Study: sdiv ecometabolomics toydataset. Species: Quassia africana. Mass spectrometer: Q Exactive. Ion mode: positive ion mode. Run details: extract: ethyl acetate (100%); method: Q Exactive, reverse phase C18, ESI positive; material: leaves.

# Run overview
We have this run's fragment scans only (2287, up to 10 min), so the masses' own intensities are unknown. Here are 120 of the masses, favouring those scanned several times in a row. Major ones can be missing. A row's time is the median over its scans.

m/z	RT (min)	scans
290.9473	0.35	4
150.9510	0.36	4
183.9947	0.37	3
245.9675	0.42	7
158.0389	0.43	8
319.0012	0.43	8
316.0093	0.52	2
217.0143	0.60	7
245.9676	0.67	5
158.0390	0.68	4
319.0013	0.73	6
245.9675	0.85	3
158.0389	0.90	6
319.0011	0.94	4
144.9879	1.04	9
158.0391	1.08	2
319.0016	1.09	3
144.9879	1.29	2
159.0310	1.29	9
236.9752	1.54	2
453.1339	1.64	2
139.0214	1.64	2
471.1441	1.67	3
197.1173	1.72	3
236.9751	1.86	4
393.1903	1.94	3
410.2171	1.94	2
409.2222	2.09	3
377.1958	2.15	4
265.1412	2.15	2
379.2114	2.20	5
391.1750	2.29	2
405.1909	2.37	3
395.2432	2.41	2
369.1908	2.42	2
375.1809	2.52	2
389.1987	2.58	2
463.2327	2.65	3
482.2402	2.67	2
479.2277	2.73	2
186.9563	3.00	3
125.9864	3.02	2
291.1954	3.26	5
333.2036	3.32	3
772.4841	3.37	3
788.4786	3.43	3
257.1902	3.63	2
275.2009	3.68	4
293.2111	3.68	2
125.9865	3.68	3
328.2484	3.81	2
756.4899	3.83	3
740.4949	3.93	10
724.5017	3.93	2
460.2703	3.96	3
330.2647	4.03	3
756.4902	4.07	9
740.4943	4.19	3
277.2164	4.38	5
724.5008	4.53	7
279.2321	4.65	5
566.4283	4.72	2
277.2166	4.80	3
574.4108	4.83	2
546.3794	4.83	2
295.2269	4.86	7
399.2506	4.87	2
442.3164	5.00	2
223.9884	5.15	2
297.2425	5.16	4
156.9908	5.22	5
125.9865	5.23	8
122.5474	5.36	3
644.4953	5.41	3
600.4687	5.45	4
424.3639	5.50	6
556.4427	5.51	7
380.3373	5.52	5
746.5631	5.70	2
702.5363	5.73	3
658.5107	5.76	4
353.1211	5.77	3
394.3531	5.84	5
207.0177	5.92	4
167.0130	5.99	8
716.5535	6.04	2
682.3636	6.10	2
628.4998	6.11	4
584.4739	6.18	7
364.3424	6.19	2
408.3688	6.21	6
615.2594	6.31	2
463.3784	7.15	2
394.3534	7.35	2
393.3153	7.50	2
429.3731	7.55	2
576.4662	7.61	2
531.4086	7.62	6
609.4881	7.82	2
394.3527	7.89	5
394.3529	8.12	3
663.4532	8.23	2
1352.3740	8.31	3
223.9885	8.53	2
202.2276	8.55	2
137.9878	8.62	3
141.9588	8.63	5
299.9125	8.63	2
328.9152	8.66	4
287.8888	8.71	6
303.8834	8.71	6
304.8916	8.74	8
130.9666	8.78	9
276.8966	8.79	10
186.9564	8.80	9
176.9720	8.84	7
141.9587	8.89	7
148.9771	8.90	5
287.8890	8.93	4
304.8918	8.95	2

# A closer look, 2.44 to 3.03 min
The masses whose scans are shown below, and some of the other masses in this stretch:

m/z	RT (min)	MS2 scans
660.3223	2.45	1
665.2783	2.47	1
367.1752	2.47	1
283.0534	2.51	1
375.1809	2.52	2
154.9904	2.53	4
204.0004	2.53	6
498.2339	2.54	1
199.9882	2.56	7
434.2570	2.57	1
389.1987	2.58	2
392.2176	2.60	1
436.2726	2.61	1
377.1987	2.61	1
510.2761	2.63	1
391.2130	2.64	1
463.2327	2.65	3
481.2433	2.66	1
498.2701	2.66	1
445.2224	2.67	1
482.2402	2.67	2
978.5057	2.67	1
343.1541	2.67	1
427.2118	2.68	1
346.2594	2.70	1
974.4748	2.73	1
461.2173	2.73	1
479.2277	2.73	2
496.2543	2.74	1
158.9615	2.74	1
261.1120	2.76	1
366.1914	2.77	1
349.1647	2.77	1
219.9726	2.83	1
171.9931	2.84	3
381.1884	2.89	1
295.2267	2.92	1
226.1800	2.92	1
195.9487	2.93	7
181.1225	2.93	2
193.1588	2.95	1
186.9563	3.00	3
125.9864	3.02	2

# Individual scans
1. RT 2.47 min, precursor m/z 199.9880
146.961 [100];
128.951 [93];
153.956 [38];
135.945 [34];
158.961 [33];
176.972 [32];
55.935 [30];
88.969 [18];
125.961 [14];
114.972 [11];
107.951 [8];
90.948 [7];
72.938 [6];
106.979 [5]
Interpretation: Likely inorganic or metal-containing ion. Estimated probability 0.80.

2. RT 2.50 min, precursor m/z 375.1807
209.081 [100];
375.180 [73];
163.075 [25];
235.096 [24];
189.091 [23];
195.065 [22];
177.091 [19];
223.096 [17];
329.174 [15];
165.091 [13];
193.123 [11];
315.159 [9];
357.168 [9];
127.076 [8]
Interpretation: Level 3: related to the [M+H]+ ion of Quassin, COC1=CC(C)C2CC3OC(=O)CC4C(C)=C(OC)C(=O)C(C2(C)C1=O)C34C, with -CH2 (-14.0157 Da). Ion C21H27O6+, neutral C21H26O6. Most simply one CH2 fewer (demethylated form or lower homolog), position undetermined.
Fragment ions:
- 127.076 = C7H11O2+
- 163.075 = C10H11O2+
- 165.091 = C10H13O2+
- 177.091 = C11H13O2+
- 189.091 = C12H13O2+
- 193.123 = C12H17O2+
- 195.065 = C10H11O4+
- 209.081 = C11H13O4+
- 375.180 = C21H27O6+ (precursor)

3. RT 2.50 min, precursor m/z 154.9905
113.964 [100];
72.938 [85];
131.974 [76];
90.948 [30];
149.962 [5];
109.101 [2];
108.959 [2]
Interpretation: Likely inorganic or metal-containing ion. Estimated probability 0.80.

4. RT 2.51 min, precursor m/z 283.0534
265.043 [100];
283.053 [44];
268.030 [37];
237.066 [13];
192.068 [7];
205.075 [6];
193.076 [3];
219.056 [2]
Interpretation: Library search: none. Candidate ion formulas, none certain: C7H15N4O4S2+ 0.43. Losses from the precursor: H2O to 265.043.

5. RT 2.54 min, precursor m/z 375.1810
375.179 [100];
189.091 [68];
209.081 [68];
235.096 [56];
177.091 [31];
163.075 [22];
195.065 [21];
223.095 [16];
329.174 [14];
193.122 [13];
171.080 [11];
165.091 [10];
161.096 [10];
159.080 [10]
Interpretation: C21H27O6+; most likely C21H26O6 as [M+H]+. No structure assigned. Estimated probability 0.93.
Ranked candidates for C21H26O6 [M+H]+:
- COC1=CC(C)C2CC3OC(=O)C4C(C)=C(OC)C(=O)C(C2(C)C1=O)C34C, p=0.11
- 2-Desmethylquassin, COC1=C(C)C2CC(=O)OC3CC4C(C)C=C(O)C(=O)C4(C)C(C1=O)C32C, p=0.09
- COC1=CC(C)C2CC3OC(=O)CC4C(C)=C(OC)C(=O)C(C34)C2(C)C1=O, p=0.04
- COC1=CC(C)C2CC3OC(=O)CC4C(C)=C(O)C(=O)C(C2(C)C1=O)C34C, p=0.04
- other, p=0.72
Fragment ions:
- 159.080 = C11H11O+
- 161.096 = C11H13O+
- 163.075 = C10H11O2+
- 171.080 = C12H11O+
- 177.091 = C11H13O2+
- 189.091 = C12H13O2+
- 193.122 = C12H17O2+
- 195.065 = C10H11O4+
- 209.081 = C11H13O4+
- 235.096 = C13H15O4+
- 375.179 = C21H27O6+ (precursor)

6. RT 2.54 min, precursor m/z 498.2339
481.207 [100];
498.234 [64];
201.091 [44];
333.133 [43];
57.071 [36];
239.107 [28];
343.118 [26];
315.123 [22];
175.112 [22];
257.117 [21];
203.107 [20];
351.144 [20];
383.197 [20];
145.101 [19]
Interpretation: Tentative composition C24H36NO10+. Estimated probability 0.55.
Fragment ions:
- 57.071 = C4H9+
- 145.101 = C11H13+
- 175.112 = C12H15O+
- 201.091 = C13H13O2+
- 203.107 = C13H15O2+
- 239.107 = C16H15O2+
- 257.117 = C16H17O3+
- 351.144 = C18H23O7+
- 481.207 = C24H33O10+
- 498.234 = C24H36NO10+ (precursor)

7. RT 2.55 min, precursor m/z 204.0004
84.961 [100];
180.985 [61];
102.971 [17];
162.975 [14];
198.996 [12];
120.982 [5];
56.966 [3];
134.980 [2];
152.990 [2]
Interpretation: Likely inorganic or metal-containing ion. Estimated probability 0.80.

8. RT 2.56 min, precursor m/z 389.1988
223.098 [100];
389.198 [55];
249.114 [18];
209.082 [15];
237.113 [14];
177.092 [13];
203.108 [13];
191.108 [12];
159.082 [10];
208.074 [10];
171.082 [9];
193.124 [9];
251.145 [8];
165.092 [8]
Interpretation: [M+H]+ of C22H28O6; probably Quassin, COC1=CC(C)C2CC3OC(=O)CC4C(C)=C(OC)C(=O)C(C2(C)C1=O)C34C or a near isomer. Estimated probability 0.80.
Ranked candidates for C22H28O6 [M+H]+:
- Quassin, COC1=CC(C)C2CC3OC(=O)CC4C(C)=C(OC)C(=O)C(C2(C)C1=O)C34C, p=0.30
- other, p=0.70
Fragment ions:
- 159.082 = C11H11O+
- 165.092 = C10H13O2+
- 171.082 = C12H11O+
- 177.092 = C11H13O2+
- 191.108 = C12H15O2+
- 193.124 = C12H17O2+
- 203.108 = C13H15O2+
- 209.082 = C11H13O4+
- 223.098 = C12H15O4+
- 237.113 = C13H17O4+
- 249.114 = C14H17O4+
- 251.145 = C18H19O+
- 389.198 = C22H29O6+ (precursor)

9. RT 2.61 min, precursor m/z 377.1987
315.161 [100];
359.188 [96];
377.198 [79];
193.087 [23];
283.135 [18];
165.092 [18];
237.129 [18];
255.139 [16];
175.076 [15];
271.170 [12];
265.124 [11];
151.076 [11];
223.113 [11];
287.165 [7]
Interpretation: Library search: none. Formula: undetermined.

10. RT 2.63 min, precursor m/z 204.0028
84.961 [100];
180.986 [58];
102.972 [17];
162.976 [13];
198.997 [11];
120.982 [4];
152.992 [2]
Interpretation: Likely inorganic or metal-containing ion. Estimated probability 0.80.

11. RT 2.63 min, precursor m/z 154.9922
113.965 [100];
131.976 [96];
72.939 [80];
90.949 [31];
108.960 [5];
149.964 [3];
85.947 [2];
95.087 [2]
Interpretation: Likely inorganic or metal-containing ion. Estimated probability 0.80.

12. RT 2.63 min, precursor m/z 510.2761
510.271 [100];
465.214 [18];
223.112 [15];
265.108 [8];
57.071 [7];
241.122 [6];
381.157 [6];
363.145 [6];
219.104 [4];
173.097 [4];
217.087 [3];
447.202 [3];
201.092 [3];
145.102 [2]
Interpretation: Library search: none. Formula: undetermined.

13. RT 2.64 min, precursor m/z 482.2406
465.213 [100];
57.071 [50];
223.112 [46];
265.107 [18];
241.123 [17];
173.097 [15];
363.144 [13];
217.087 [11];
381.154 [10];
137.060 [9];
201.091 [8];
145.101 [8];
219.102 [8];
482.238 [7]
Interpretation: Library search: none. Formula: undetermined.

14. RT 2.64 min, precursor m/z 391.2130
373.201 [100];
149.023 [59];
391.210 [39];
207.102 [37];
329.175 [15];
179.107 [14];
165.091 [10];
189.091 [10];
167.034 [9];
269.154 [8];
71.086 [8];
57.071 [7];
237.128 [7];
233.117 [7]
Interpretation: C22H31O6+; most likely C22H30O6 as [M+H]+. No structure assigned. Estimated probability 0.88.
Ranked candidates for C22H30O6 [M+H]+:
- Neoquassin, COC1=CC(C)C2CC3OC(O)CC4C(C)=C(OC)C(=O)C(C2(C)C1=O)C34C, p=0.46
- other, p=0.54
Fragment ions:
- 57.071 = C4H9+
- 71.086 = C5H11+
- 149.023 = C8H5O3+
- 165.091 = C10H13O2+
- 167.034 = C8H7O4+
- 179.107 = C11H15O2+
- 189.091 = C12H13O2+
- 207.102 = C12H15O3+
- 233.117 = C14H17O3+
- 269.154 = C18H21O2+
- 329.175 = C20H25O4+
- 373.201 = C22H29O5+
- 391.210 = C22H31O6+ (precursor)

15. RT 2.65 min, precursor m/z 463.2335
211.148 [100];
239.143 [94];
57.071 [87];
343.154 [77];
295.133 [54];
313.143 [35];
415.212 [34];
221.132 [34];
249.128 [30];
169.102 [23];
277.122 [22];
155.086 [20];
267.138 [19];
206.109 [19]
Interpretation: Ion formula C25H35O8+; adduct and structure open. Estimated probability 1.00. Class: Prenol lipids.
Fragment ions:
- 57.071 = C4H9+
- 155.086 = C12H11+
- 169.102 = C13H13+
- 206.109 = C16H14+•
- 211.148 = C16H19+
- 221.132 = C17H17+
- 239.143 = C17H19O+
- 249.128 = C18H17O+
- 267.138 = C18H19O2+
- 313.143 = C19H21O4+
- 343.154 = C20H23O5+
- 415.212 = C24H31O6+

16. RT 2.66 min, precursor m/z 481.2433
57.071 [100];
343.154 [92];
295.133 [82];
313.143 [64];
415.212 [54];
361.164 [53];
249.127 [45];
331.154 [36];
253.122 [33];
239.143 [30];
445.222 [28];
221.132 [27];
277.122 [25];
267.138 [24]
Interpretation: Ion formula C25H37O9+; adduct and structure open. This ion alone may not settle the call. Estimated probability 0.91.
Fragment ions:
- 57.071 = C4H9+
- 221.132 = C17H17+
- 253.122 = C17H17O2+
- 331.154 = C19H23O5+
- 361.164 = C20H25O6+
- 415.212 = C24H31O6+
- 445.222 = C25H33O7+

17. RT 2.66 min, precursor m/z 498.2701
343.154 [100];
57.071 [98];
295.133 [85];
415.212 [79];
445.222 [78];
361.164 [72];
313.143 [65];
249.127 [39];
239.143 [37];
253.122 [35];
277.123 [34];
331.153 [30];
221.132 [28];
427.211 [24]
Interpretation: C25H40NO9+; most likely C25H36O9 as [M+NH4]+. No structure assigned.

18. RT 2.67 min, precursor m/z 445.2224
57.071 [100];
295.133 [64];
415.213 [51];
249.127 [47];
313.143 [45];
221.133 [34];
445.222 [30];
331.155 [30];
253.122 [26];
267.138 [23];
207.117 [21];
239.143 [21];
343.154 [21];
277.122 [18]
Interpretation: Elutes with scan 17, and together they fit one molecule, C25H36O9, as [M+NH4]+ there and [M+H-2H2O]+ here. So this ion is probably C25H33O7+.
Ranked candidates for C25H36O9 [M+H-2H2O]+:
- CCC(C)C(=O)OC1C(=O)OC2CC3C(C)=CC(O)C(O)C3(C)C3C(O)C(O)C4(C)OCC23C14, p=0.08
- CC1=CC(O)C(O)C2(C)C1CC1OC(=O)C(OC(=O)CC(C)C)C3C(C)C(O)C4(O)COC13C42, p=0.04
- CCC(C)C(=O)OC1C(=O)OC2CC3C(C)=CC(O)C(O)C3(C)C3C2C12COC3(O)C(O)C2C, p=0.03
- Excelsin, CCC(C)C(=O)OC1C(=O)OC2CC3C(C)=CC(O)C(O)C3(C)C3C4(O)OCC23C1C(C)C4O, p=0.03
- other, p=0.82
Fragment ions:
- 57.071 = C4H9+
- 207.117 = C16H15+
- 221.133 = C17H17+
- 239.143 = C17H19O+
- 249.127 = C18H17O+
- 253.122 = C17H17O2+
- 331.155 = C19H23O5+
- 343.154 = C20H23O5+
- 415.213 = C24H31O6+
- 445.222 = C25H33O7+ (precursor)

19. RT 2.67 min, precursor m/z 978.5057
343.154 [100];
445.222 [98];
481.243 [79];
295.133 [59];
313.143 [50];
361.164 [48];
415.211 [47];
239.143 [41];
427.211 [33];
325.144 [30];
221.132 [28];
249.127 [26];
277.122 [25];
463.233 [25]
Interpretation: Comes out with scan 17, and together they fit one molecule, C25H36O9, as [M+NH4]+ there and [2M+NH4]+ here. Going by this scan only: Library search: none. Formula: undetermined.

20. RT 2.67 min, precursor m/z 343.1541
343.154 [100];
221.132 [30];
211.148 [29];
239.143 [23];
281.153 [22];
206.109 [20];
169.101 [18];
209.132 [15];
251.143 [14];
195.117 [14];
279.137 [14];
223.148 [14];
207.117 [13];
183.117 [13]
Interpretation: Ion formula C20H23O5+; adduct and structure open. Estimated probability 0.99.
Fragment ions:
- 169.101 = C13H13+
- 183.117 = C14H15+
- 195.117 = C15H15+
- 206.109 = C16H14+•
- 207.117 = C16H15+
- 209.132 = C16H17+
- 211.148 = C16H19+
- 221.132 = C17H17+
- 223.148 = C17H19+
- 343.154 = C20H23O5+ (precursor)

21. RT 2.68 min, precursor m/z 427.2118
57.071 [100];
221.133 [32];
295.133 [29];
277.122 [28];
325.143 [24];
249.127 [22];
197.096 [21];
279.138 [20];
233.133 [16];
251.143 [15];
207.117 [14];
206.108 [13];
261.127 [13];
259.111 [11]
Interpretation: Tentative composition C25H31O6+. Estimated probability 0.84.
Fragment ions:
- 57.071 = C4H9+
- 197.096 = C14H13O+
- 207.117 = C16H15+
- 221.133 = C17H17+
- 233.133 = C18H17+
- 295.133 = C19H19O3+

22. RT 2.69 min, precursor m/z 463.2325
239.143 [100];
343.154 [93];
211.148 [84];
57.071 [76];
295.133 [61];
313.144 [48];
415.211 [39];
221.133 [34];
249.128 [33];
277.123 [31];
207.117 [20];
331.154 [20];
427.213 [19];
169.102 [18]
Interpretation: Elutes with scan 17, and together they fit one molecule, C25H36O9, as [M+NH4]+ there and [M+H-H2O]+ here. The ion is then C25H35O8+.
Fragment ions:
- 57.071 = C4H9+
- 169.102 = C13H13+
- 207.117 = C16H15+
- 211.148 = C16H19+
- 221.133 = C17H17+
- 239.143 = C17H19O+
- 249.128 = C18H17O+
- 313.144 = C19H21O4+
- 331.154 = C19H23O5+
- 343.154 = C20H23O5+
- 427.213 = C25H31O6+

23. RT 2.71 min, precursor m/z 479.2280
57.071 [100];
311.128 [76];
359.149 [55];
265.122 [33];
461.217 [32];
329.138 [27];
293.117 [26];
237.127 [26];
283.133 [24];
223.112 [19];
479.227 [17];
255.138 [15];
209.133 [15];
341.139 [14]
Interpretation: C25H35O9+; most likely C25H34O9 as [M+H]+. No structure assigned. Estimated probability 0.93.
Ranked candidates for C25H34O9 [M+H]+:
- Simalikalactone D, CCC(C)C(=O)OC1C(=O)OC2CC3C(C)=CC(=O)C(O)C3(C)C3C(O)C(O)C4(C)OCC23C14, p=0.38
- Ailanthinone, CCC(C)C(=O)OC1C(=O)OC2CC3C(C)=CC(=O)C(O)C3(C)C3C4(O)OCC23C1C(C)C4O, p=0.15
- Castelanone, CC1=CC(=O)C(O)C2(C)C1CC1OC(=O)C(OC(=O)CC(C)C)C3C(C)C(O)C4(O)OCC13C42, p=0.09
- other, p=0.38
Fragment ions:
- 57.071 = C4H9+
- 209.133 = C16H17+
- 223.112 = C16H15O+
- 237.127 = C17H17O+
- 255.138 = C17H19O2+
- 283.133 = C18H19O3+
- 329.138 = C19H21O5+
- 359.149 = C20H23O6+
- 461.217 = C25H33O8+
- 479.227 = C25H35O9+ (precursor)

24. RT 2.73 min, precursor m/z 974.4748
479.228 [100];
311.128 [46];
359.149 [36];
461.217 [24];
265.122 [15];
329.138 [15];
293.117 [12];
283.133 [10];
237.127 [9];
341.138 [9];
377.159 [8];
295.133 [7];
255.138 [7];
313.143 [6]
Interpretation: Elutes with scan 23, and together they fit one molecule, C25H34O9, as [M+H]+ there and [2M+NH4]+ here. The ion is then C50H72NO18+.
Fragment ions:
- 237.127 = C17H17O+
- 265.122 = C18H17O2+
- 283.133 = C18H19O3+
- 295.133 = C19H19O3+
- 311.128 = C19H19O4+
- 313.143 = C19H21O4+
- 341.138 = C20H21O5+
- 359.149 = C20H23O6+
- 377.159 = C20H25O7+
- 461.217 = C25H33O8+
- 479.228 = C25H35O9+

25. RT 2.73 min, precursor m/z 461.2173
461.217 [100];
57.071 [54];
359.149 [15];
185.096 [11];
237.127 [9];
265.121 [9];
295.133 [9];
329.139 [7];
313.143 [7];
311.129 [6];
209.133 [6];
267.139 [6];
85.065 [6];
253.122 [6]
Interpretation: Comes out with scan 23, and together they fit one molecule, C25H34O9, as [M+H]+ there and [M+H-H2O]+ here. That would make the ion C25H33O8+.
Fragment ions:
- 57.071 = C4H9+
- 85.065 = C5H9O+
- 185.096 = C13H13O+
- 209.133 = C16H17+
- 253.122 = C17H17O2+
- 267.139 = C18H19O2+
- 295.133 = C19H19O3+
- 311.129 = C19H19O4+
- 329.139 = C19H21O5+
- 461.217 = C25H33O8+ (precursor)

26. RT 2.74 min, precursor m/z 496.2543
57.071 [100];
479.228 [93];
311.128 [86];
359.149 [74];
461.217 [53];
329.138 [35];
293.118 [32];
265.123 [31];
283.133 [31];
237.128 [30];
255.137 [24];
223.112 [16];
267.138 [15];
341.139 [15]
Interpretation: Appears at about the same time as scan 23, and the two masses fit one molecule, C25H34O9, as [M+H]+ there and [M+NH4]+ here. So this ion is probably C25H38NO9+.
Ranked candidates for C25H34O9 [M+NH4]+:
- Simalikalactone D, CCC(C)C(=O)OC1C(=O)OC2CC3C(C)=CC(=O)C(O)C3(C)C3C(O)C(O)C4(C)OCC23C14, p=0.46
- Castelanone, CC1=CC(=O)C(O)C2(C)C1CC1OC(=O)C(OC(=O)CC(C)C)C3C(C)C(O)C4(O)OCC13C42, p=0.09
- Ailanthinone, CCC(C)C(=O)OC1C(=O)OC2CC3C(C)=CC(=O)C(O)C3(C)C3C4(O)OCC23C1C(C)C4O, p=0.06
- CCC(C)C(=O)OC1C(=O)OC2CC3C(C)CC(=O)C(=O)C3(C)C3C4(O)OCC23C1C(C)C4O, p=0.05
- cedronolactone A, CC1=CC(=O)C(O)C2(C)C1CC1OC(=O)C(OC(=O)CC(C)C)C3C4(C)OCC13C2C(O)C4O, p=0.04
- other, p=0.30
Fragment ions:
- 57.071 = C4H9+
- 223.112 = C16H15O+
- 237.128 = C17H17O+
- 265.123 = C18H17O2+
- 267.138 = C18H19O2+
- 461.217 = C25H33O8+
- 479.228 = C25H35O9+

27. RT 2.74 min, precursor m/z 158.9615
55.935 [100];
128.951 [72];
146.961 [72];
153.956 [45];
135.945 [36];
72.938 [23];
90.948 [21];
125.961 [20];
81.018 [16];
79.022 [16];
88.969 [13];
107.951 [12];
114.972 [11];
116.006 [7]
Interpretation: Likely salt cluster ion. Estimated probability 0.80.

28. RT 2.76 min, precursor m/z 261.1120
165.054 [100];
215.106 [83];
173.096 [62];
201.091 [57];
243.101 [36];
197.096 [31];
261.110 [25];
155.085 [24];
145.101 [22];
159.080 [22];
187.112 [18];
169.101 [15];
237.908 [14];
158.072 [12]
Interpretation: Ion formula C15H17O4+; adduct and structure open. May be an in-source fragment. Estimated probability 1.00.
Fragment ions:
- 145.101 = C11H13+
- 155.085 = C12H11+
- 159.080 = C11H11O+
- 165.054 = C9H9O3+
- 169.101 = C13H13+
- 173.096 = C12H13O+
- 187.112 = C13H15O+
- 197.096 = C14H13O+
- 201.091 = C13H13O2+
- 261.110 = C15H17O4+ (precursor)

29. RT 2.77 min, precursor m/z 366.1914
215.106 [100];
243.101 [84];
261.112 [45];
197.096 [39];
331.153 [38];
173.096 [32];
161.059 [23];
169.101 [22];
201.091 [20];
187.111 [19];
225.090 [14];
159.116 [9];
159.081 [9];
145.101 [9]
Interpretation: Ion formula C19H28NO6+; adduct and structure open. This ion alone may not settle the call.

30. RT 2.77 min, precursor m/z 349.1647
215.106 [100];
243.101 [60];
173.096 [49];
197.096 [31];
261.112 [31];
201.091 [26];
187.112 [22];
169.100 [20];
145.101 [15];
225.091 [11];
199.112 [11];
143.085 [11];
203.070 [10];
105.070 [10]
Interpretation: Ion formula C19H25O6+; adduct and structure open.

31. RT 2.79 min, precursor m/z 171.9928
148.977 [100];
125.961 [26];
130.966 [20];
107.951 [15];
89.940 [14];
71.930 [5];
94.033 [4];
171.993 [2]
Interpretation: Likely inorganic or metal-containing ion. Estimated probability 0.80.

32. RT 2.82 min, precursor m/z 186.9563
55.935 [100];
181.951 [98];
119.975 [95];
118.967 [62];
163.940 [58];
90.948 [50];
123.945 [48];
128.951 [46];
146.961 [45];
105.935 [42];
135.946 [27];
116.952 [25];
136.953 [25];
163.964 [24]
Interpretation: Likely inorganic or metal-containing ion. Estimated probability 0.80.

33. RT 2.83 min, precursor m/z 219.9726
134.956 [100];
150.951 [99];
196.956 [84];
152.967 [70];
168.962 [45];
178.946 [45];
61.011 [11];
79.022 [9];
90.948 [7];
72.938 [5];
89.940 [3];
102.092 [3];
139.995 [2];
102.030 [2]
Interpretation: Likely inorganic or metal-containing ion. Estimated probability 0.80.

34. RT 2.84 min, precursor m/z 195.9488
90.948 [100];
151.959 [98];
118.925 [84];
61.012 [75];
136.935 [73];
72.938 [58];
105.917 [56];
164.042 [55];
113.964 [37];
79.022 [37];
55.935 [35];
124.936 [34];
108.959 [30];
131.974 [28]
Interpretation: Likely inorganic or metal-containing ion. Estimated probability 0.80.

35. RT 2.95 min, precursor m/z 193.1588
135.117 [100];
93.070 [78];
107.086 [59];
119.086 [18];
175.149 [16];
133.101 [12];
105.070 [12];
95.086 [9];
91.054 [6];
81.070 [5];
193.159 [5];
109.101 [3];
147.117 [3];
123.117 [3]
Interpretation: C13H21O+; most likely C13H20O as [M+H]+. No structure assigned. Estimated probability 0.77.
Ranked candidates for C13H20O [M+H]+:
- Ionone, CC(=O)C=CC1C(C)=CCCC1(C)C, p=0.09
- 1-(3-methyl-6-prop-1-en-2-ylcyclohex-2-en-1-yl)propan-2-one, C=C(C)C1CCC(C)=CC1CC(C)=O, p=0.05
- pseudoionone, CC(=O)C=CC=C(C)CCC=C(C)C, p=0.04
- other, p=0.82
Fragment ions:
- 81.070 = C6H9+
- 91.054 = C7H7+
- 93.070 = C7H9+
- 95.086 = C7H11+
- 105.070 = C8H9+
- 107.086 = C8H11+
- 119.086 = C9H11+
- 133.101 = C10H13+
- 135.117 = C10H15+
- 175.149 = C13H19+
- 193.159 = C13H21O+ (precursor)

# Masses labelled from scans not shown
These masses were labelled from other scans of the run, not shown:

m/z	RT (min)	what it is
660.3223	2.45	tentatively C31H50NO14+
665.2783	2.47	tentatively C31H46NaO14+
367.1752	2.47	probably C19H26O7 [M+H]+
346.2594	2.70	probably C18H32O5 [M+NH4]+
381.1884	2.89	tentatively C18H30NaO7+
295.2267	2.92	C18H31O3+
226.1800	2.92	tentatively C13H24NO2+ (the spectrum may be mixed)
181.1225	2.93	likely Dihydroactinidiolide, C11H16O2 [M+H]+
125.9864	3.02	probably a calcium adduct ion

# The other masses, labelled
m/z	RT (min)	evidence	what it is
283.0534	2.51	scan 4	unassigned
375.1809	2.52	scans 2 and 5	probably C21H26O6 [M+H]+
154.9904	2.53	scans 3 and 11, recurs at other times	probably an inorganic or metal-containing ion (perhaps background, or a peak's tail)
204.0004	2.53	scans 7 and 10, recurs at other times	probably an inorganic or metal-containing ion (perhaps background, or a peak's tail)
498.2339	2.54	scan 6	tentatively C24H36NO10+
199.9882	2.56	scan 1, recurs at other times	probably an inorganic or metal-containing ion (perhaps background, or a peak's tail)
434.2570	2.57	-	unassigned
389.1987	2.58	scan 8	likely Quassin or an isomer, C22H28O6 [M+H]+
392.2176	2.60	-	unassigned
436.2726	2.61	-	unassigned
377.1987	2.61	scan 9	unassigned
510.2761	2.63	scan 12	unassigned
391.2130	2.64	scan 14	probably C22H30O6 [M+H]+
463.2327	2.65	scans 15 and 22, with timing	probably [M+H-H2O]+ of the molecule that gives 498.2701 (C25H36O9)
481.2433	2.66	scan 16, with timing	probably [M+H]+ of the molecule that gives 498.2701 (C25H36O9)
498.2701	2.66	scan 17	probably C25H36O9 [M+NH4]+
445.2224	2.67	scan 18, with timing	probably [M+H-2H2O]+ of the molecule that gives 498.2701 (C25H36O9)
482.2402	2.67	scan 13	unassigned
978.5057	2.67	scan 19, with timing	probably [2M+NH4]+ of the molecule that gives 498.2701 (C25H36O9)
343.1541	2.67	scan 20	C20H23O5+
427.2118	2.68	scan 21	tentatively C25H31O6+
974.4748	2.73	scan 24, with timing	probably [2M+NH4]+ of the molecule that gives 479.2277 (C25H34O9)
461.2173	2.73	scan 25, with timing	probably [M+H-H2O]+ of the molecule that gives 479.2277 (C25H34O9)
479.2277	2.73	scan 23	probably C25H34O9 [M+H]+
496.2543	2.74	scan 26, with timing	probably [M+NH4]+ of the molecule that gives 479.2277 (C25H34O9)
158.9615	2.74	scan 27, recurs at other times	probably a salt cluster ion (perhaps background, or a peak's tail)
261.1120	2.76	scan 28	C15H17O4+
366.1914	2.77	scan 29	probably C19H28NO6+
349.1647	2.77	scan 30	probably C19H25O6+
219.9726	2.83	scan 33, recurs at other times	probably an inorganic or metal-containing ion (perhaps background, or a peak's tail)
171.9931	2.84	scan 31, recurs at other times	probably an inorganic or metal-containing ion (perhaps background, or a peak's tail)
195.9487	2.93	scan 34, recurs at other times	probably an inorganic or metal-containing ion (perhaps background, or a peak's tail)
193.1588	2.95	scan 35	probably C13H20O [M+H]+
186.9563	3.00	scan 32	probably an inorganic or metal-containing ion

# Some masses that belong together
- At 2.66 min, 5 masses probably come from one molecule, C25H36O9: 498.2701 [M+NH4]+, 481.2433 [M+H]+, 463.2327 [M+H-H2O]+, 445.2224 [M+H-2H2O]+ and 978.5057 [2M+NH4]+.
- At 2.73 min, 4 masses probably come from one molecule, C25H34O9: 479.2277 [M+H]+, 496.2543 [M+NH4]+, 461.2173 [M+H-H2O]+ and 974.4748 [2M+NH4]+.